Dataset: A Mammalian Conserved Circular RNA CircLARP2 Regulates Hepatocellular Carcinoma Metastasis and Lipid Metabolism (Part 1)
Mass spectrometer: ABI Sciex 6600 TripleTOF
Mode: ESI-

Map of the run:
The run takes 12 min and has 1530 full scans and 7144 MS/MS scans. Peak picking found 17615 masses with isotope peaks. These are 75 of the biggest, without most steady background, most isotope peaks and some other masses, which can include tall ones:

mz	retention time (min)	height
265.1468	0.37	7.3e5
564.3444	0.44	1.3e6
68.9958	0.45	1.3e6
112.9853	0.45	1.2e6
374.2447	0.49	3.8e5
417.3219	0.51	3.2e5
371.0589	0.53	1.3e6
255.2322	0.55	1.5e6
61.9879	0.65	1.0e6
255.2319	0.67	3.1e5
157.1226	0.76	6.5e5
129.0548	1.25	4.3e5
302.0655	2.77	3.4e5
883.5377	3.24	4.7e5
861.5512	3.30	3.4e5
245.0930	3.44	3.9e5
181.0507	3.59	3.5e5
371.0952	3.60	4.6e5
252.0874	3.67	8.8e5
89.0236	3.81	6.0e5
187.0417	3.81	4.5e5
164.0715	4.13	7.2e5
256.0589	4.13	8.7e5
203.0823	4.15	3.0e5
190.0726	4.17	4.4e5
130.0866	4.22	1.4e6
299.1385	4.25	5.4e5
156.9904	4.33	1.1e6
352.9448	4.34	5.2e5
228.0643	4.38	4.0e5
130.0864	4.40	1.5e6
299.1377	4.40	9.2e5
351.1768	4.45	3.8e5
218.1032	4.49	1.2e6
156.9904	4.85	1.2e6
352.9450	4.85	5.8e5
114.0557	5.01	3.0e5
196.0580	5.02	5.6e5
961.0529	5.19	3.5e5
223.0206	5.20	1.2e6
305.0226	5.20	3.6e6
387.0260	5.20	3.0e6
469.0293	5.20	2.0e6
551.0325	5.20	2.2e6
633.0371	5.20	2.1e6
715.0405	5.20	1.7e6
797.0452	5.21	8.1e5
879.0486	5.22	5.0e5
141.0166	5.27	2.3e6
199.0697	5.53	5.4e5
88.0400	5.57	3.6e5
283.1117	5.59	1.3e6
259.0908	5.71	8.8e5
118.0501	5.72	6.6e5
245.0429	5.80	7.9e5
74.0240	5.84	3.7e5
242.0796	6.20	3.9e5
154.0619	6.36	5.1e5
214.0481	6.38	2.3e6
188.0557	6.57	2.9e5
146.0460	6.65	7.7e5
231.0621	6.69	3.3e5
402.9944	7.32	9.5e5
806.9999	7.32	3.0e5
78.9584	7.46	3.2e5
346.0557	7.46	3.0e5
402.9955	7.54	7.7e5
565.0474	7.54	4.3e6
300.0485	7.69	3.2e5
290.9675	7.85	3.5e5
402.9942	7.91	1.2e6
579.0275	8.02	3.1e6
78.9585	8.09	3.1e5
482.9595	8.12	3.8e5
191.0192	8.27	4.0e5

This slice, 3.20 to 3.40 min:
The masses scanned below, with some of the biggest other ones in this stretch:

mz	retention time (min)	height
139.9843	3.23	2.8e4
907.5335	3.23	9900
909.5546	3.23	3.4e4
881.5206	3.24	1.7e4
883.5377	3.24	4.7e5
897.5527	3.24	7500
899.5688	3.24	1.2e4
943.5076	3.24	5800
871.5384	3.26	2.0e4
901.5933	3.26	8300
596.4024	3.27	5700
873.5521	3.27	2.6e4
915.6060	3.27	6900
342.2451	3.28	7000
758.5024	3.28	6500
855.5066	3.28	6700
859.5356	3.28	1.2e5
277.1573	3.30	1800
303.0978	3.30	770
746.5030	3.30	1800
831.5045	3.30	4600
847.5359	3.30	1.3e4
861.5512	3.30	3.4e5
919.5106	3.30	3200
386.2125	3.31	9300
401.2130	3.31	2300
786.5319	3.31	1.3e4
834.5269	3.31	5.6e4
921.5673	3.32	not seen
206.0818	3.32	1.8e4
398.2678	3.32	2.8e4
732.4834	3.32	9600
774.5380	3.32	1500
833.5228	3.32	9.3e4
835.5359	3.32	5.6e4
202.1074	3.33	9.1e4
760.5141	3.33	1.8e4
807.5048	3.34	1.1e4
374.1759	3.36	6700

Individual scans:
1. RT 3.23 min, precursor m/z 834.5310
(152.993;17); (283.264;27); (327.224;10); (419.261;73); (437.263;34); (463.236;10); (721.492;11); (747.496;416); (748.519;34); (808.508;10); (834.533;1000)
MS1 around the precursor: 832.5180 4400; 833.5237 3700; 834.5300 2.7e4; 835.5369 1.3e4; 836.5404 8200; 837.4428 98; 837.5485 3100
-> Ion C46H77NO10P-, likely [M-H]- of C46H78NO10P; structure open. Estimated probability 0.98. Class: Glycerophospholipids.
Peaks: 834.533 C46H77NO10P- precursor; 747.496 C43H72O8P-; 283.264 C18H35O2-

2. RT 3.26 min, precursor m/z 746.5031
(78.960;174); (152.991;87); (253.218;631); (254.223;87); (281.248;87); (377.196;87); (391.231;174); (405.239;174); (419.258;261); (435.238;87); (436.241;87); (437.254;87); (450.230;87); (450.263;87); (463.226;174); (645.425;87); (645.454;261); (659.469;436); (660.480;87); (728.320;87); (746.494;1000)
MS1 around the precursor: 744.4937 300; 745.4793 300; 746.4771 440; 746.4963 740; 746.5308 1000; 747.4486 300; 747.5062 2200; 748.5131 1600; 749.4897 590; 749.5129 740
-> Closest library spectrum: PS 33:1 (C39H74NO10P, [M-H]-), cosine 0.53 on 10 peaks; too weak to name it. No formula scored well. The spectrum may be mixed.

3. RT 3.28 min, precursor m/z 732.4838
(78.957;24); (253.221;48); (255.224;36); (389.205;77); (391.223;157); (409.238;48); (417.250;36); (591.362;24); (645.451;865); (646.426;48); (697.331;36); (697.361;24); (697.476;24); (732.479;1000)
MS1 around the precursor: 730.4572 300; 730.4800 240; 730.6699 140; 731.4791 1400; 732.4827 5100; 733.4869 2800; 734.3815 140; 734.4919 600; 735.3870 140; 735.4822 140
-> Ion formula C38H71NO10P-; adduct and structure open. Estimated probability 1.00.
Peaks: 732.479 C38H71NO10P- precursor; 646.426 C37H61NO6P-; 645.451 C35H66O8P-; 391.223 C19H36O6P-

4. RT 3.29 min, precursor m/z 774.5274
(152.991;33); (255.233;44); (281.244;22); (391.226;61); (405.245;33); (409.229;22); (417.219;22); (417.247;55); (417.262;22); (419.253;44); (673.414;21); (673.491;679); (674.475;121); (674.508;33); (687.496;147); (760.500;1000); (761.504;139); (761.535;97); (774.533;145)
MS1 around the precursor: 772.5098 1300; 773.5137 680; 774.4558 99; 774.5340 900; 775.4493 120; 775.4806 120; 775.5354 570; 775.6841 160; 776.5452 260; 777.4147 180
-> Ion formula probably C41H77NO10P-. Some main peaks are unassigned, so the spectrum may be mixed.

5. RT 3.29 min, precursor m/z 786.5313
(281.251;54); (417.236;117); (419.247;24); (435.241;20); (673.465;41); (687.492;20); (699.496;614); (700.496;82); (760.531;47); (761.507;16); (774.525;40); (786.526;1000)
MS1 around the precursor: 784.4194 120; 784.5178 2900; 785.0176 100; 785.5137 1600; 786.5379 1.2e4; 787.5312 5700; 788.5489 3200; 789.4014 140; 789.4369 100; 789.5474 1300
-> Ion C42H77NO10P-, likely [M-H]- of C42H78NO10P; structure open. Estimated probability 0.94.
Peaks: 786.526 C42H77NO10P- precursor; 699.496 C39H72O8P-

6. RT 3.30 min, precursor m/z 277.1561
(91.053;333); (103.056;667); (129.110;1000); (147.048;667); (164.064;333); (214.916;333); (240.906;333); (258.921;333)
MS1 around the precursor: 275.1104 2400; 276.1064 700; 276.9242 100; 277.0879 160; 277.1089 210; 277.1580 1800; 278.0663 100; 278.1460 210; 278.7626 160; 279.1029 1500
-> Ion C15H21N2O3-, likely [M-H]- of C15H22N2O3; structure open. Some main peaks are unassigned, so the spectrum may be mixed.

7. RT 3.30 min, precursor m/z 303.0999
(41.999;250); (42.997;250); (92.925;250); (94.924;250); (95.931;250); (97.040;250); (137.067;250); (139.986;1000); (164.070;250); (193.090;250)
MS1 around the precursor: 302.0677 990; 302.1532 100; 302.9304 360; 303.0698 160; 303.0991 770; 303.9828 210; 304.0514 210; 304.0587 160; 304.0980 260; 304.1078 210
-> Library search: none. Tentative formulas, best first: C15H15N2O5-, score 0.23.

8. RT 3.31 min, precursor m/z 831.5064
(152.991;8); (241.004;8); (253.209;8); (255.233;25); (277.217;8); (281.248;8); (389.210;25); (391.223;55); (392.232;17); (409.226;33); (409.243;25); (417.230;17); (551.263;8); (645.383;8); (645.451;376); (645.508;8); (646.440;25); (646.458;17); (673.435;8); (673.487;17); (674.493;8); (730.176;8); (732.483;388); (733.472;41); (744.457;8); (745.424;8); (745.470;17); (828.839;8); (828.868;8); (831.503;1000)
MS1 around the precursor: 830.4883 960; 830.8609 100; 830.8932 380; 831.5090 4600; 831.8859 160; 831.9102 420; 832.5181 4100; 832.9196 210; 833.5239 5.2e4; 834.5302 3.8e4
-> Ion formula probably C43H76O13P-. Estimated probability 0.58.
Peaks: 831.503 C43H76O13P- precursor; 673.487 C37H69O10-; 417.230 C24H33O6-; 409.243 C19H37O9-; 391.223 C19H36O6P-; 255.233 C16H31O2-

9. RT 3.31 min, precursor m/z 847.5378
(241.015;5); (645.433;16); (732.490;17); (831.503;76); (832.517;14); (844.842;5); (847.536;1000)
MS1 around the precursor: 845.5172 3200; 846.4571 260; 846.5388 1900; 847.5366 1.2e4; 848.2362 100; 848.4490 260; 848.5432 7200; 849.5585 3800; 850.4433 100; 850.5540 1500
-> Ion C44H80O13P-, likely [M-H]- of C44H81O13P; structure open. Estimated probability 0.76. Class: Glycerophospholipids. A better scan would help confirm this.
Peaks: 847.536 C44H80O13P- precursor; 832.517 C43H77O13P-•; 831.503 C43H76O13P-; 732.490 C39H73O10P-•; 645.433 C31H66O11P-

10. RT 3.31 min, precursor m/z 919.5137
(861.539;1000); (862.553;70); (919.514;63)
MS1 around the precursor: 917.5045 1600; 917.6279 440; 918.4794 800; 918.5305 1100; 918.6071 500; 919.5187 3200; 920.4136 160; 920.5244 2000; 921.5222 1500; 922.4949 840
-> Ion formula probably C47H81ClO13P-. This ion alone may not settle the call. Some main peaks are unassigned, so the spectrum may be mixed.

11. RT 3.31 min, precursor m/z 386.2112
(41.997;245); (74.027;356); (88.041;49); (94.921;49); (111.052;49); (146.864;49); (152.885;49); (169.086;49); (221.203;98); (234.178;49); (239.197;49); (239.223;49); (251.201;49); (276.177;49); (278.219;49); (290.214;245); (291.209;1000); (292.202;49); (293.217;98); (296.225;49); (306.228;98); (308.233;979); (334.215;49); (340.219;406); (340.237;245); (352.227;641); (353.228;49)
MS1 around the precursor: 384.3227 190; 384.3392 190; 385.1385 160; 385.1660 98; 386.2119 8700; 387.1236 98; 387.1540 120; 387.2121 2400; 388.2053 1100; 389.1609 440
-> Ion C18H32N3O4S-, likely [M-H]- of C18H33N3O4S; structure open. Estimated probability 0.86.
Peaks: 340.237 C18H32N2O4-•; 308.233 C17H30N3O2-; 296.225 C17H30NO3-; 292.202 C16H26N3O2-; 251.201 C16H27O2-; 221.203 C14H25N2-; 88.041 C3H6NO2-

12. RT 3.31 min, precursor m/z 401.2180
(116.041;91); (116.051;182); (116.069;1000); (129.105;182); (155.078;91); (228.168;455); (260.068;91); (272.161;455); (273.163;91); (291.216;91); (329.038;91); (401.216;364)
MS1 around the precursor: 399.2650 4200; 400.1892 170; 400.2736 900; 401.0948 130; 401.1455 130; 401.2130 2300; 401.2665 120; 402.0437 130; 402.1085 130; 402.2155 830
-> Ion formula probably C21H29N4O4-. Estimated probability 0.63.
Candidates for C21H30N4O4 [M-H]-, with the chance of each: CC(C)C(N)C(=O)NC(Cc1c[nH]c2ccccc12)C(=O)NC(C(=O)O)C(C)C: 0.27; CC(C)C(NC(=O)C(NC(=O)C(N)Cc1c[nH]c2ccccc12)C(C)C)C(=O)O: 0.08; CCCC(NC(=O)C(Cc1c[nH]c2ccccc12)NC(=O)C(N)C(C)C)C(=O)O (in silico): 0.03; not listed: 0.62
Peaks: 401.216 C21H29N4O4- precursor; 272.161 C12H22N3O4-; 260.068 C12H10N3O4-; 116.051 C8H6N-

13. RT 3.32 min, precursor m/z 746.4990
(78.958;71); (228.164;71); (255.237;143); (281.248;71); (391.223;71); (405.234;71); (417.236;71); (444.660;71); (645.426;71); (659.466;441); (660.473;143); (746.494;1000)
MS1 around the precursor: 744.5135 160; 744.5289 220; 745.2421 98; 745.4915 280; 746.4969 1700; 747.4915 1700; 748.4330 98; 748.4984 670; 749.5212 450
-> Ion C39H73NO10P-, likely [M-H]- of C39H74NO10P; structure open. Estimated probability 0.99. Class: Glycerophospholipids.
Peaks: 746.494 C39H73NO10P- precursor; 659.466 C36H68O8P-; 645.426 C38H62O6P-; 391.223 C19H36O6P-; 281.248 C18H33O2-; 78.958 O3P-

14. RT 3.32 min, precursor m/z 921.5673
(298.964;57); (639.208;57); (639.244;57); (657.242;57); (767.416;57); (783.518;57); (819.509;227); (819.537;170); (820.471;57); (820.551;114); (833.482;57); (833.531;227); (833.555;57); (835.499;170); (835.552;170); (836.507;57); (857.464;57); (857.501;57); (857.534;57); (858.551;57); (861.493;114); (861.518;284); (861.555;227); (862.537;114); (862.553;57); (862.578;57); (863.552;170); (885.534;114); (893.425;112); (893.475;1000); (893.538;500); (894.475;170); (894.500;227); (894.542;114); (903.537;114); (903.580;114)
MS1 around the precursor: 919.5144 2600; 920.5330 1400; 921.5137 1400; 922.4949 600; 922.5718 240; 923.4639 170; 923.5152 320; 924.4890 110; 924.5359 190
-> Ion formula probably C47H86O15P-. This ion alone may not settle the call.

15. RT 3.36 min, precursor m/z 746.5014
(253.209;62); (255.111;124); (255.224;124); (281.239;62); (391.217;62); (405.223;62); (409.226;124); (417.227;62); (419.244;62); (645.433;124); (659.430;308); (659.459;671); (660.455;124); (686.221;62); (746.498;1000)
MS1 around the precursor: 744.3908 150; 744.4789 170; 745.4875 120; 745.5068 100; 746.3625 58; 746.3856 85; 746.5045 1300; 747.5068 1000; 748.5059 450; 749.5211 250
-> Ion formula probably C39H73NO10P-. Estimated probability 0.51.
Peaks: 746.498 C39H73NO10P- precursor; 660.455 C35H67NO8P-; 659.430 C35H64O9P-; 417.227 C17H38O9P-; 255.111 C12H17NO5-•

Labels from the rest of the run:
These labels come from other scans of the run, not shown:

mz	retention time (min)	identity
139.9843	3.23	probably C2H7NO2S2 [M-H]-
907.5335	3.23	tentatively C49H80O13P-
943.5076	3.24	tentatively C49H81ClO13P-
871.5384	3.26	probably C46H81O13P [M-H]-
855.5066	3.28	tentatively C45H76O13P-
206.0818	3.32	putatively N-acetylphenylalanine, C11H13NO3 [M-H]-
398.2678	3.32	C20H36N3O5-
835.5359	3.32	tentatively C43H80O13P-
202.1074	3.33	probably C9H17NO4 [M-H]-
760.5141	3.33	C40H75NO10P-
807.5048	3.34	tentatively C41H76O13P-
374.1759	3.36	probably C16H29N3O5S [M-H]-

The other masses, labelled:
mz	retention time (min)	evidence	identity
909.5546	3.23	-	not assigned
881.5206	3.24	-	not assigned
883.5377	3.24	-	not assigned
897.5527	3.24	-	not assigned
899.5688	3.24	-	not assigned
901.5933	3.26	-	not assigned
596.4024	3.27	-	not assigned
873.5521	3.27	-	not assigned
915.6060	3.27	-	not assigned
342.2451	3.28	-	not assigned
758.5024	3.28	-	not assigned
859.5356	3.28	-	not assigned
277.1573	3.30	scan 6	probably C15H22N2O3 [M-H]- (the spectrum may be mixed)
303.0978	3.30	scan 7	not assigned
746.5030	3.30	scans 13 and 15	probably C39H74NO10P [M-H]-
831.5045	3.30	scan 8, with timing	C43H76O13P-, probably an in-source fragment of the molecule that gives 847.5359 (C44H81O13P)
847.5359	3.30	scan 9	probably C44H81O13P [M-H]-
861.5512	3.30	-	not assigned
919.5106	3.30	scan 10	tentatively C47H81ClO13P- (the spectrum may be mixed)
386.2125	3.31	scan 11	probably C18H33N3O4S [M-H]-
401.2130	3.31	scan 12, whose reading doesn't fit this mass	not assigned
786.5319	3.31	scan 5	probably C42H78NO10P [M-H]-
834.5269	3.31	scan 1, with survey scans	probably an isotope peak of 833.5228, and not the ion that its scan alone suggests
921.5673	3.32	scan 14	tentatively C47H86O15P- (not in the survey scan, so doubtful)
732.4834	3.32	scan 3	C38H71NO10P-
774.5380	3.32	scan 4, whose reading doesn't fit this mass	not assigned
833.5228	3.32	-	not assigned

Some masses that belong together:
- At 3.30 min, 2 masses probably come from one molecule, C44H81O13P: 847.5359 [M-H]- and 831.5045 fragment.